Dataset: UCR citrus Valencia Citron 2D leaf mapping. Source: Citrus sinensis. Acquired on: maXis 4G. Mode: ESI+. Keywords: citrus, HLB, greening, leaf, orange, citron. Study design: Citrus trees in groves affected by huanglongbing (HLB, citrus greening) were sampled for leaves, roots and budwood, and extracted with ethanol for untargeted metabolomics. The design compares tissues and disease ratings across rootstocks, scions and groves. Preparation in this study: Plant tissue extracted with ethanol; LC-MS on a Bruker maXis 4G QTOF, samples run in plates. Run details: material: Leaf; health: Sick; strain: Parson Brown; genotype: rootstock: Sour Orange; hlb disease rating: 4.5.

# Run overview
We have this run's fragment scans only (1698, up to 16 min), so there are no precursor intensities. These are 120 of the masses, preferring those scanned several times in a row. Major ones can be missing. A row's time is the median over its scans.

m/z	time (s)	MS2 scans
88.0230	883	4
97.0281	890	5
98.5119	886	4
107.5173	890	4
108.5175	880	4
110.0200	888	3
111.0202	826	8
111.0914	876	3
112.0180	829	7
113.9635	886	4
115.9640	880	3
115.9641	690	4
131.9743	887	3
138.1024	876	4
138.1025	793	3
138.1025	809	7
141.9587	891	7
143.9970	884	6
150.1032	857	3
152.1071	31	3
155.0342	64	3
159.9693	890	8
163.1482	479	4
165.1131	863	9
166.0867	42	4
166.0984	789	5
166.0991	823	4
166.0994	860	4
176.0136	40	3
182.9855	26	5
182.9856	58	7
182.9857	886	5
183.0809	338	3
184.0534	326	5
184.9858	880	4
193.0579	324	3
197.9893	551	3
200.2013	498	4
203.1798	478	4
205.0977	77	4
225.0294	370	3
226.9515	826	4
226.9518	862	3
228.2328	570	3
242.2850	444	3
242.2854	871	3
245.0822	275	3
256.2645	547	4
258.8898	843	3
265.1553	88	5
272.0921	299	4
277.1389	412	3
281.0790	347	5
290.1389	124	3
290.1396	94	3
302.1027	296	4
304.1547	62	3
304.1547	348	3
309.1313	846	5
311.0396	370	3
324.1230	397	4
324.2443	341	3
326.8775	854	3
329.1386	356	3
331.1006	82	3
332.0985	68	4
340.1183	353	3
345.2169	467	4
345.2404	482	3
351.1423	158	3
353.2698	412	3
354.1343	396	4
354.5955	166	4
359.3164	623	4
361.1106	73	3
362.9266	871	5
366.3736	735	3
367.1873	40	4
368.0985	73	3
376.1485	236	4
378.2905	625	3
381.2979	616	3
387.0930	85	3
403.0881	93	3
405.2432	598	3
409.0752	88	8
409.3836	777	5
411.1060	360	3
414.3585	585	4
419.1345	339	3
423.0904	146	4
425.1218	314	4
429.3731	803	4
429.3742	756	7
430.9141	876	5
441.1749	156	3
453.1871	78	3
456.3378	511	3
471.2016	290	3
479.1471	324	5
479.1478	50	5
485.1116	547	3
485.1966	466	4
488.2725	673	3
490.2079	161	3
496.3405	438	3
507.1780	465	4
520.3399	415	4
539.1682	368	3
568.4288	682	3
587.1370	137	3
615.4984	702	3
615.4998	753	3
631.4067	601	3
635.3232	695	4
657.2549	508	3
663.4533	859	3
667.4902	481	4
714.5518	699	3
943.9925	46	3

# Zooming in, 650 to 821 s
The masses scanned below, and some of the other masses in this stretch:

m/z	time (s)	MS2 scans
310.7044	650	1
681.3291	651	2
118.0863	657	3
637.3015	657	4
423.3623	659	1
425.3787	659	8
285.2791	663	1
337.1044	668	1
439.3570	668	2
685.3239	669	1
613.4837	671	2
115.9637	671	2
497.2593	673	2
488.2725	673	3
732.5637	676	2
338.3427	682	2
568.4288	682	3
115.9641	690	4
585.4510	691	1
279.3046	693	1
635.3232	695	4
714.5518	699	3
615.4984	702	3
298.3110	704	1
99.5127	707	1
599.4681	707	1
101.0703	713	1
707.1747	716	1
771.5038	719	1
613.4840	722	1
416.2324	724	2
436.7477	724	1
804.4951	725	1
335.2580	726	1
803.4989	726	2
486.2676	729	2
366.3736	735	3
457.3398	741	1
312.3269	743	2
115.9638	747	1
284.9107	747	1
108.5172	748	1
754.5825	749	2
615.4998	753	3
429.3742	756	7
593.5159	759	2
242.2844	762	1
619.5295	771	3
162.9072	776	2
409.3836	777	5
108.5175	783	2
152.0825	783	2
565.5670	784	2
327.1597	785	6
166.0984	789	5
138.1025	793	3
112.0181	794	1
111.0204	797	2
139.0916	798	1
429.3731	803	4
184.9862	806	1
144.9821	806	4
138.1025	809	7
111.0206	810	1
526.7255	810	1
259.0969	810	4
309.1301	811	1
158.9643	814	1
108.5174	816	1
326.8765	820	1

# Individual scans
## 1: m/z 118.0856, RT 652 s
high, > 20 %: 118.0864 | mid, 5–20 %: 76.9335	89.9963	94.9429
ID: Tentative composition C5H12NO2+.

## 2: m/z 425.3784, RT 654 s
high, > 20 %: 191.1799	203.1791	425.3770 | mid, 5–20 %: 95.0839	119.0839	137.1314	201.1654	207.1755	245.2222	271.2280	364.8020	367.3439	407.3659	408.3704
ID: Tentative composition C30H49O+.

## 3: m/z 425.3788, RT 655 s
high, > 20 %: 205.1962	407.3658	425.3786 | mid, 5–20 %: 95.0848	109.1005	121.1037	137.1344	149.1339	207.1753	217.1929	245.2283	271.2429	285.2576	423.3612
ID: C30H49O+; most likely C30H48O as [M+H]+. No structure assigned. (p = 0.84).
Chance of each structure for C30H48O [M+H]+:
- Urs-12-en-3-one, CC1CCC2(C)CCC3(C)C(=CCC4C5(C)CCC(=O)C(C)(C)C5CCC43C)C2C1C, p=0.06
- CC1(C)CCC2(C)CCC3(C)C(=CC=C4C5(C)CCC(O)C(C)(C)C5CCC43C)C2C1, p=0.05
- something else, p=0.89
Peak assignments:
- 95.0848 C7H11+
- 109.1005 C8H13+
- 205.1962 C15H25+
- 207.1753 C14H23O+
- 217.1929 C16H25+
- 245.2283 C18H29+
- 271.2429 C20H31+
- 285.2576 C21H33+
- 407.3658 C30H47+ (loss of H2O)
- 425.3786 C30H49O+ precursor

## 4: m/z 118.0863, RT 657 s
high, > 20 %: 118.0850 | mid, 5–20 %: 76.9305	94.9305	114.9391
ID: The ion is C5H12NO2+.

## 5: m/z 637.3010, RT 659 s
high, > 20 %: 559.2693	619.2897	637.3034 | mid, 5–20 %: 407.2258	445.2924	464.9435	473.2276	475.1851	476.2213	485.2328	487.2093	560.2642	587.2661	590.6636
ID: Tentative composition C37H41N4O6+. This scan alone may not settle the call. (p = 0.79).
Peak assignments:
- 473.2276 C30H33O5+
- 475.1851 C27H27N2O6+
- 559.2693 C35H35N4O3+ (loss of C2H6O3)
- 587.2661 C36H35N4O4+
- 619.2897 C37H39N4O5+ (loss of H2O)
- 637.3034 C37H41N4O6+ precursor

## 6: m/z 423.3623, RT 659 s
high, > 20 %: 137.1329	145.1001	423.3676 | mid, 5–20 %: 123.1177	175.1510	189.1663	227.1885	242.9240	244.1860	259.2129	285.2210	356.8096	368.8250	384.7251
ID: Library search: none. Candidate ion formulas, none certain: C30H47O+ 0.13. Fragments with one fitting formula: 137.1329 C10H17+, 123.1177 C9H15+.

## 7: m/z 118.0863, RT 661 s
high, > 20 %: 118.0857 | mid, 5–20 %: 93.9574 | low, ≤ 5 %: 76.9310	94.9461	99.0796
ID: The ion is C5H12NO2+.

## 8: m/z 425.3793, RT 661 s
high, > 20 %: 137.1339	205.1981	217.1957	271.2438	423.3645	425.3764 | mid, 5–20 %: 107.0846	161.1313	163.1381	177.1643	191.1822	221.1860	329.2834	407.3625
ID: The ion is C30H49O+.

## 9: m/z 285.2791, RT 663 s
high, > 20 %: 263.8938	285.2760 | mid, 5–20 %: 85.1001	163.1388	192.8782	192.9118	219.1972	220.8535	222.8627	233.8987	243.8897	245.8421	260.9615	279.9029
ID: Tentative composition C18H37O2+. This scan alone may not settle the call. Some main peaks are unassigned, so the spectrum may be mixed.

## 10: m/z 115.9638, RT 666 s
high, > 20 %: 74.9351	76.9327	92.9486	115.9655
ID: Reads as inorganic or metal-containing ion. (p = 0.80)

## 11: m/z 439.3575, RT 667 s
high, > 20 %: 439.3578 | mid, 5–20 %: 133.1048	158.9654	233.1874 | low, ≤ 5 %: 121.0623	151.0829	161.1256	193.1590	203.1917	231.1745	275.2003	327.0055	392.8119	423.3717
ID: Tentative composition C30H47O2+. This scan alone may not settle the call.

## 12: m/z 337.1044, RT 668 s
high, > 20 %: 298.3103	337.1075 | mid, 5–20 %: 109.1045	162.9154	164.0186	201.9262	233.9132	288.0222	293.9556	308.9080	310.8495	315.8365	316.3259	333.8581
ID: Tentative composition C18H18NaO5+. This scan alone may not settle the call. Some main peaks are unassigned, so the spectrum may be mixed.

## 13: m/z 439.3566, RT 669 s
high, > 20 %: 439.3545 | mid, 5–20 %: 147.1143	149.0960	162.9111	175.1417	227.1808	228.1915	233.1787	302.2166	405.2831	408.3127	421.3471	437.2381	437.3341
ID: Tentative composition C30H47O2+.

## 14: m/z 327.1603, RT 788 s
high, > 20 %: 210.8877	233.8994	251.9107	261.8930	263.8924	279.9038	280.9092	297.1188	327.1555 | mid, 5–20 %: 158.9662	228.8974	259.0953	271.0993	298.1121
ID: Tentative composition C20H23O4+. This scan alone may not settle the call. Some main peaks are unassigned, so the spectrum may be mixed.

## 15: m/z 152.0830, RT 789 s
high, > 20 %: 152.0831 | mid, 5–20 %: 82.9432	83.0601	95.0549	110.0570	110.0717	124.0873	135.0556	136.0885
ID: C7H10N3O+; most likely C7H9N3O as [M+H]+. No structure assigned. This scan alone may not settle the call. (p = 0.77).
Chance of each structure:
- 3-amino-7,8-dihydro-5H-imidazo[1,5-a]pyridin-6-one, Nc1ncc2n1CC(=O)CC2 as [M+H]+, p=0.10
- 2-amino-3,4,6,7-tetrahydrobenzimidazol-5-one, Nc1nc2c([nH]1)CC(=O)CC2 as [M+H]+, p=0.03
- N-Methylhistidine, CNC(Cc1cnc[nH]1)C(=O)O as [M+H-H2O]+, p=0.03
- something else, p=0.84
Peak assignments:
- 83.0601 C4H7N2+ (loss of C3H3NO)
- 110.0717 C5H8N3+ (loss of C2H2O)
- 124.0873 C6H10N3+ (loss of CO)
- 135.0556 C7H7N2O+ (loss of NH3)
- 152.0831 C7H10N3O+ precursor

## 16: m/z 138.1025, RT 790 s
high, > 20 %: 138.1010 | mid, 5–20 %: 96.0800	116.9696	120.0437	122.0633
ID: Tentative composition C7H12N3+. This scan alone may not settle the call.

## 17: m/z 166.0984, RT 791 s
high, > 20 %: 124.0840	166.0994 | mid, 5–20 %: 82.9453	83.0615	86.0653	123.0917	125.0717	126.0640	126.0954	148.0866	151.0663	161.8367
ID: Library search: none. Formula: undetermined. Neutral losses: H2O to 148.0866, HNCO to 123.0917. Fragments with one fitting formula: 123.0917 C7H11N2+, 83.0615 C4H7N2+.

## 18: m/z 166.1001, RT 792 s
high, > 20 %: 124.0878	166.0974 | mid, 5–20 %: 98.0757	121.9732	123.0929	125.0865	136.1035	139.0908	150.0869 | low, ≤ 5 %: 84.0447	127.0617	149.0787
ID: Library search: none. Formula: undetermined. Fragments with one fitting formula: 123.0929 C7H11N2+.

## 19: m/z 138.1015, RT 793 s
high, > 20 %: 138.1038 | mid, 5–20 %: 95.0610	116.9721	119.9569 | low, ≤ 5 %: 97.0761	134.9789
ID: The ion is C7H12N3+. This scan alone may not settle the call.

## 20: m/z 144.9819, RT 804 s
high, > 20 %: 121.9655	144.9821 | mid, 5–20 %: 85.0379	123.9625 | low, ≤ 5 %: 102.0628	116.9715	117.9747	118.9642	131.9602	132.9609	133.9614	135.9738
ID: Reads as inorganic or metal-containing ion. (p = 0.80)

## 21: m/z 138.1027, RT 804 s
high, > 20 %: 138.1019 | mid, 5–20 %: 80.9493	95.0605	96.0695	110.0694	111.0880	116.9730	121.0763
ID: C7H12N3+; most likely C7H11N3 as [M+H]+. No structure assigned.

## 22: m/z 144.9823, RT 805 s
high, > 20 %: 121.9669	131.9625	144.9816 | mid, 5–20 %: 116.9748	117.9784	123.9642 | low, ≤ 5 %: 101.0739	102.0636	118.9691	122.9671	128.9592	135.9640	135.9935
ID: Reads as inorganic or metal-containing ion. (p = 0.80)

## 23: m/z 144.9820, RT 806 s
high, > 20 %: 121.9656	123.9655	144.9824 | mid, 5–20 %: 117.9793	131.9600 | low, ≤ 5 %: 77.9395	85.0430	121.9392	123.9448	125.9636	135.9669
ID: Reads as inorganic or metal-containing ion. (p = 0.80)

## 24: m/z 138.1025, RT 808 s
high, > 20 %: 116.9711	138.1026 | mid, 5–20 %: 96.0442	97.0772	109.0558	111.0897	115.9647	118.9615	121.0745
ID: Tentative composition C7H12N3+.

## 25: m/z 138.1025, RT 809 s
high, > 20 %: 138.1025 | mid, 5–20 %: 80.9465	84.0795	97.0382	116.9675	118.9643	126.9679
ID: Tentative composition C7H12N3+. This scan alone may not settle the call.

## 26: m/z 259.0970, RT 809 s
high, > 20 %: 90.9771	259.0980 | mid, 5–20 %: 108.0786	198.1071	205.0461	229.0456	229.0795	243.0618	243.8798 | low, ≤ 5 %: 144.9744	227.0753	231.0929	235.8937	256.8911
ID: The ion is C15H15O4+. This scan alone may not settle the call.

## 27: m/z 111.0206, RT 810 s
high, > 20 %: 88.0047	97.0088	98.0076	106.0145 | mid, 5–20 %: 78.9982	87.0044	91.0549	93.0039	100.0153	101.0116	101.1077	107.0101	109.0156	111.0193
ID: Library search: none. Formula: undetermined.

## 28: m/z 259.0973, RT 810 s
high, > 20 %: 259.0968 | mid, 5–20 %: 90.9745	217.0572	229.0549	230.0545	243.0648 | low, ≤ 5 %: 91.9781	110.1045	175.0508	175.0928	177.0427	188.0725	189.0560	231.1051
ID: The ion is C15H15O4+. This scan alone may not settle the call.

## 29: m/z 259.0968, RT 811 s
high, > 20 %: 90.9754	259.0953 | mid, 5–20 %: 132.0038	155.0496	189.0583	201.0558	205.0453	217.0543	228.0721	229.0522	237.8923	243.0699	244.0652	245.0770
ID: Tentative composition C15H15O4+.

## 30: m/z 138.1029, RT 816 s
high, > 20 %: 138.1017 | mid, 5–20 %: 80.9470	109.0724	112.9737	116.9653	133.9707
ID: Tentative composition C7H12N3+.

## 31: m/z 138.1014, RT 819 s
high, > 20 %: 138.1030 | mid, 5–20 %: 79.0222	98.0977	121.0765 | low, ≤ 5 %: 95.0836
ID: C7H12N3+; most likely C7H11N3 as [M+H]+. No structure assigned. This scan alone may not settle the call. (p = 0.80).
Chance of each structure for C7H11N3 [M+H]+:
- 7-iminohepta-1,3,5-triene-3,4-diamine, C=CC(N)=C(N)C=CC=N, p=0.12
- (2-aminophenyl)methanediamine, Nc1ccccc1C(N)N, p=0.06
- 4,5,6,7-tetrahydro-1H-indazol-5-amine, NC1CCc2[nH]ncc2C1, p=0.04
- something else, p=0.78
Peak assignments:
- 98.0977 C6H12N+ (loss of CN2)
- 121.0765 C7H9N2+ (loss of NH3)
- 138.1030 C7H12N3+ precursor

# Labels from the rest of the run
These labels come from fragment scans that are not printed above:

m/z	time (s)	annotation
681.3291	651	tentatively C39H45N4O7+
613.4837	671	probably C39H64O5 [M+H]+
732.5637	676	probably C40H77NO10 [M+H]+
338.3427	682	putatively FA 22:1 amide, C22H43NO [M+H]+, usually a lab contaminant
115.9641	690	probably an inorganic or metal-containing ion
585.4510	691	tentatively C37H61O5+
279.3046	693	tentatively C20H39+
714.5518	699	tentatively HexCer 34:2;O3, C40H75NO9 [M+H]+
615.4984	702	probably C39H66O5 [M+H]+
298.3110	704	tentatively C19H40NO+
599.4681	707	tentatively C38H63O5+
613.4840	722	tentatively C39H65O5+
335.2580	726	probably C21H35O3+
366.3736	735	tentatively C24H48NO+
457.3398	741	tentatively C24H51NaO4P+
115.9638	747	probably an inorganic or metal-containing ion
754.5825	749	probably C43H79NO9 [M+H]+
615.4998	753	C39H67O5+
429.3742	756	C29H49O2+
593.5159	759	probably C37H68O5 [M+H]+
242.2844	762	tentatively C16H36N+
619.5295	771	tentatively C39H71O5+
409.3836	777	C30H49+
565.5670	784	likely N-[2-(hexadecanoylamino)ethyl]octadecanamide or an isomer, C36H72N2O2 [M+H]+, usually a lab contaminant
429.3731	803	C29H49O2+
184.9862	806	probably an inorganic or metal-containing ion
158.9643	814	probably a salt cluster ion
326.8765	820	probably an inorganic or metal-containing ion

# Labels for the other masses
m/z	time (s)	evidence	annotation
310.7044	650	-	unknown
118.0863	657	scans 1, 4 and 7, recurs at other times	tentatively C5H12NO2+ (perhaps background, or a peak's tail)
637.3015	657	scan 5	tentatively C37H41N4O6+
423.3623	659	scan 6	unknown
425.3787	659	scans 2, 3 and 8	probably C30H48O [M+H]+
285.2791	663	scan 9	tentatively C18H37O2+ (the spectrum may be mixed)
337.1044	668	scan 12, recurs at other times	tentatively C18H18NaO5+ (the spectrum may be mixed) (perhaps background, or a peak's tail)
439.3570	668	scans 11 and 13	tentatively C30H47O2+
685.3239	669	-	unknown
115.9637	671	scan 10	probably an inorganic or metal-containing ion
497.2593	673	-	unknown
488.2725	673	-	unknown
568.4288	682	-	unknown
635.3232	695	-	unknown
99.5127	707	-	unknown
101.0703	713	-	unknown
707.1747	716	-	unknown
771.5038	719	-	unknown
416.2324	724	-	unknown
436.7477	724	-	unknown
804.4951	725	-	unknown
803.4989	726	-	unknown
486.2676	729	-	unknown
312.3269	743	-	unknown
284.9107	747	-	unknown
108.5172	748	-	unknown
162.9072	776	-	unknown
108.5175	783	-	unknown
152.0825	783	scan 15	probably C7H9N3O [M+H]+
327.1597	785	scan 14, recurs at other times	tentatively C20H23O4+ (the spectrum may be mixed) (perhaps background, or a peak's tail)
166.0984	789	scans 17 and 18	unknown
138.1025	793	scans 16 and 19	tentatively C7H12N3+
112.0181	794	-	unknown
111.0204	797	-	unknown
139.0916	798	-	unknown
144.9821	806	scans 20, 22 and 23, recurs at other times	probably an inorganic or metal-containing ion (perhaps background, or a peak's tail)
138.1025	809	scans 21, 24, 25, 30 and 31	probably C7H11N3 [M+H]+
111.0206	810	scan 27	unknown
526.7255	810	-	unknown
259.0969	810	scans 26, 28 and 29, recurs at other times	probably C15H15O4+ (perhaps background, or a peak's tail)
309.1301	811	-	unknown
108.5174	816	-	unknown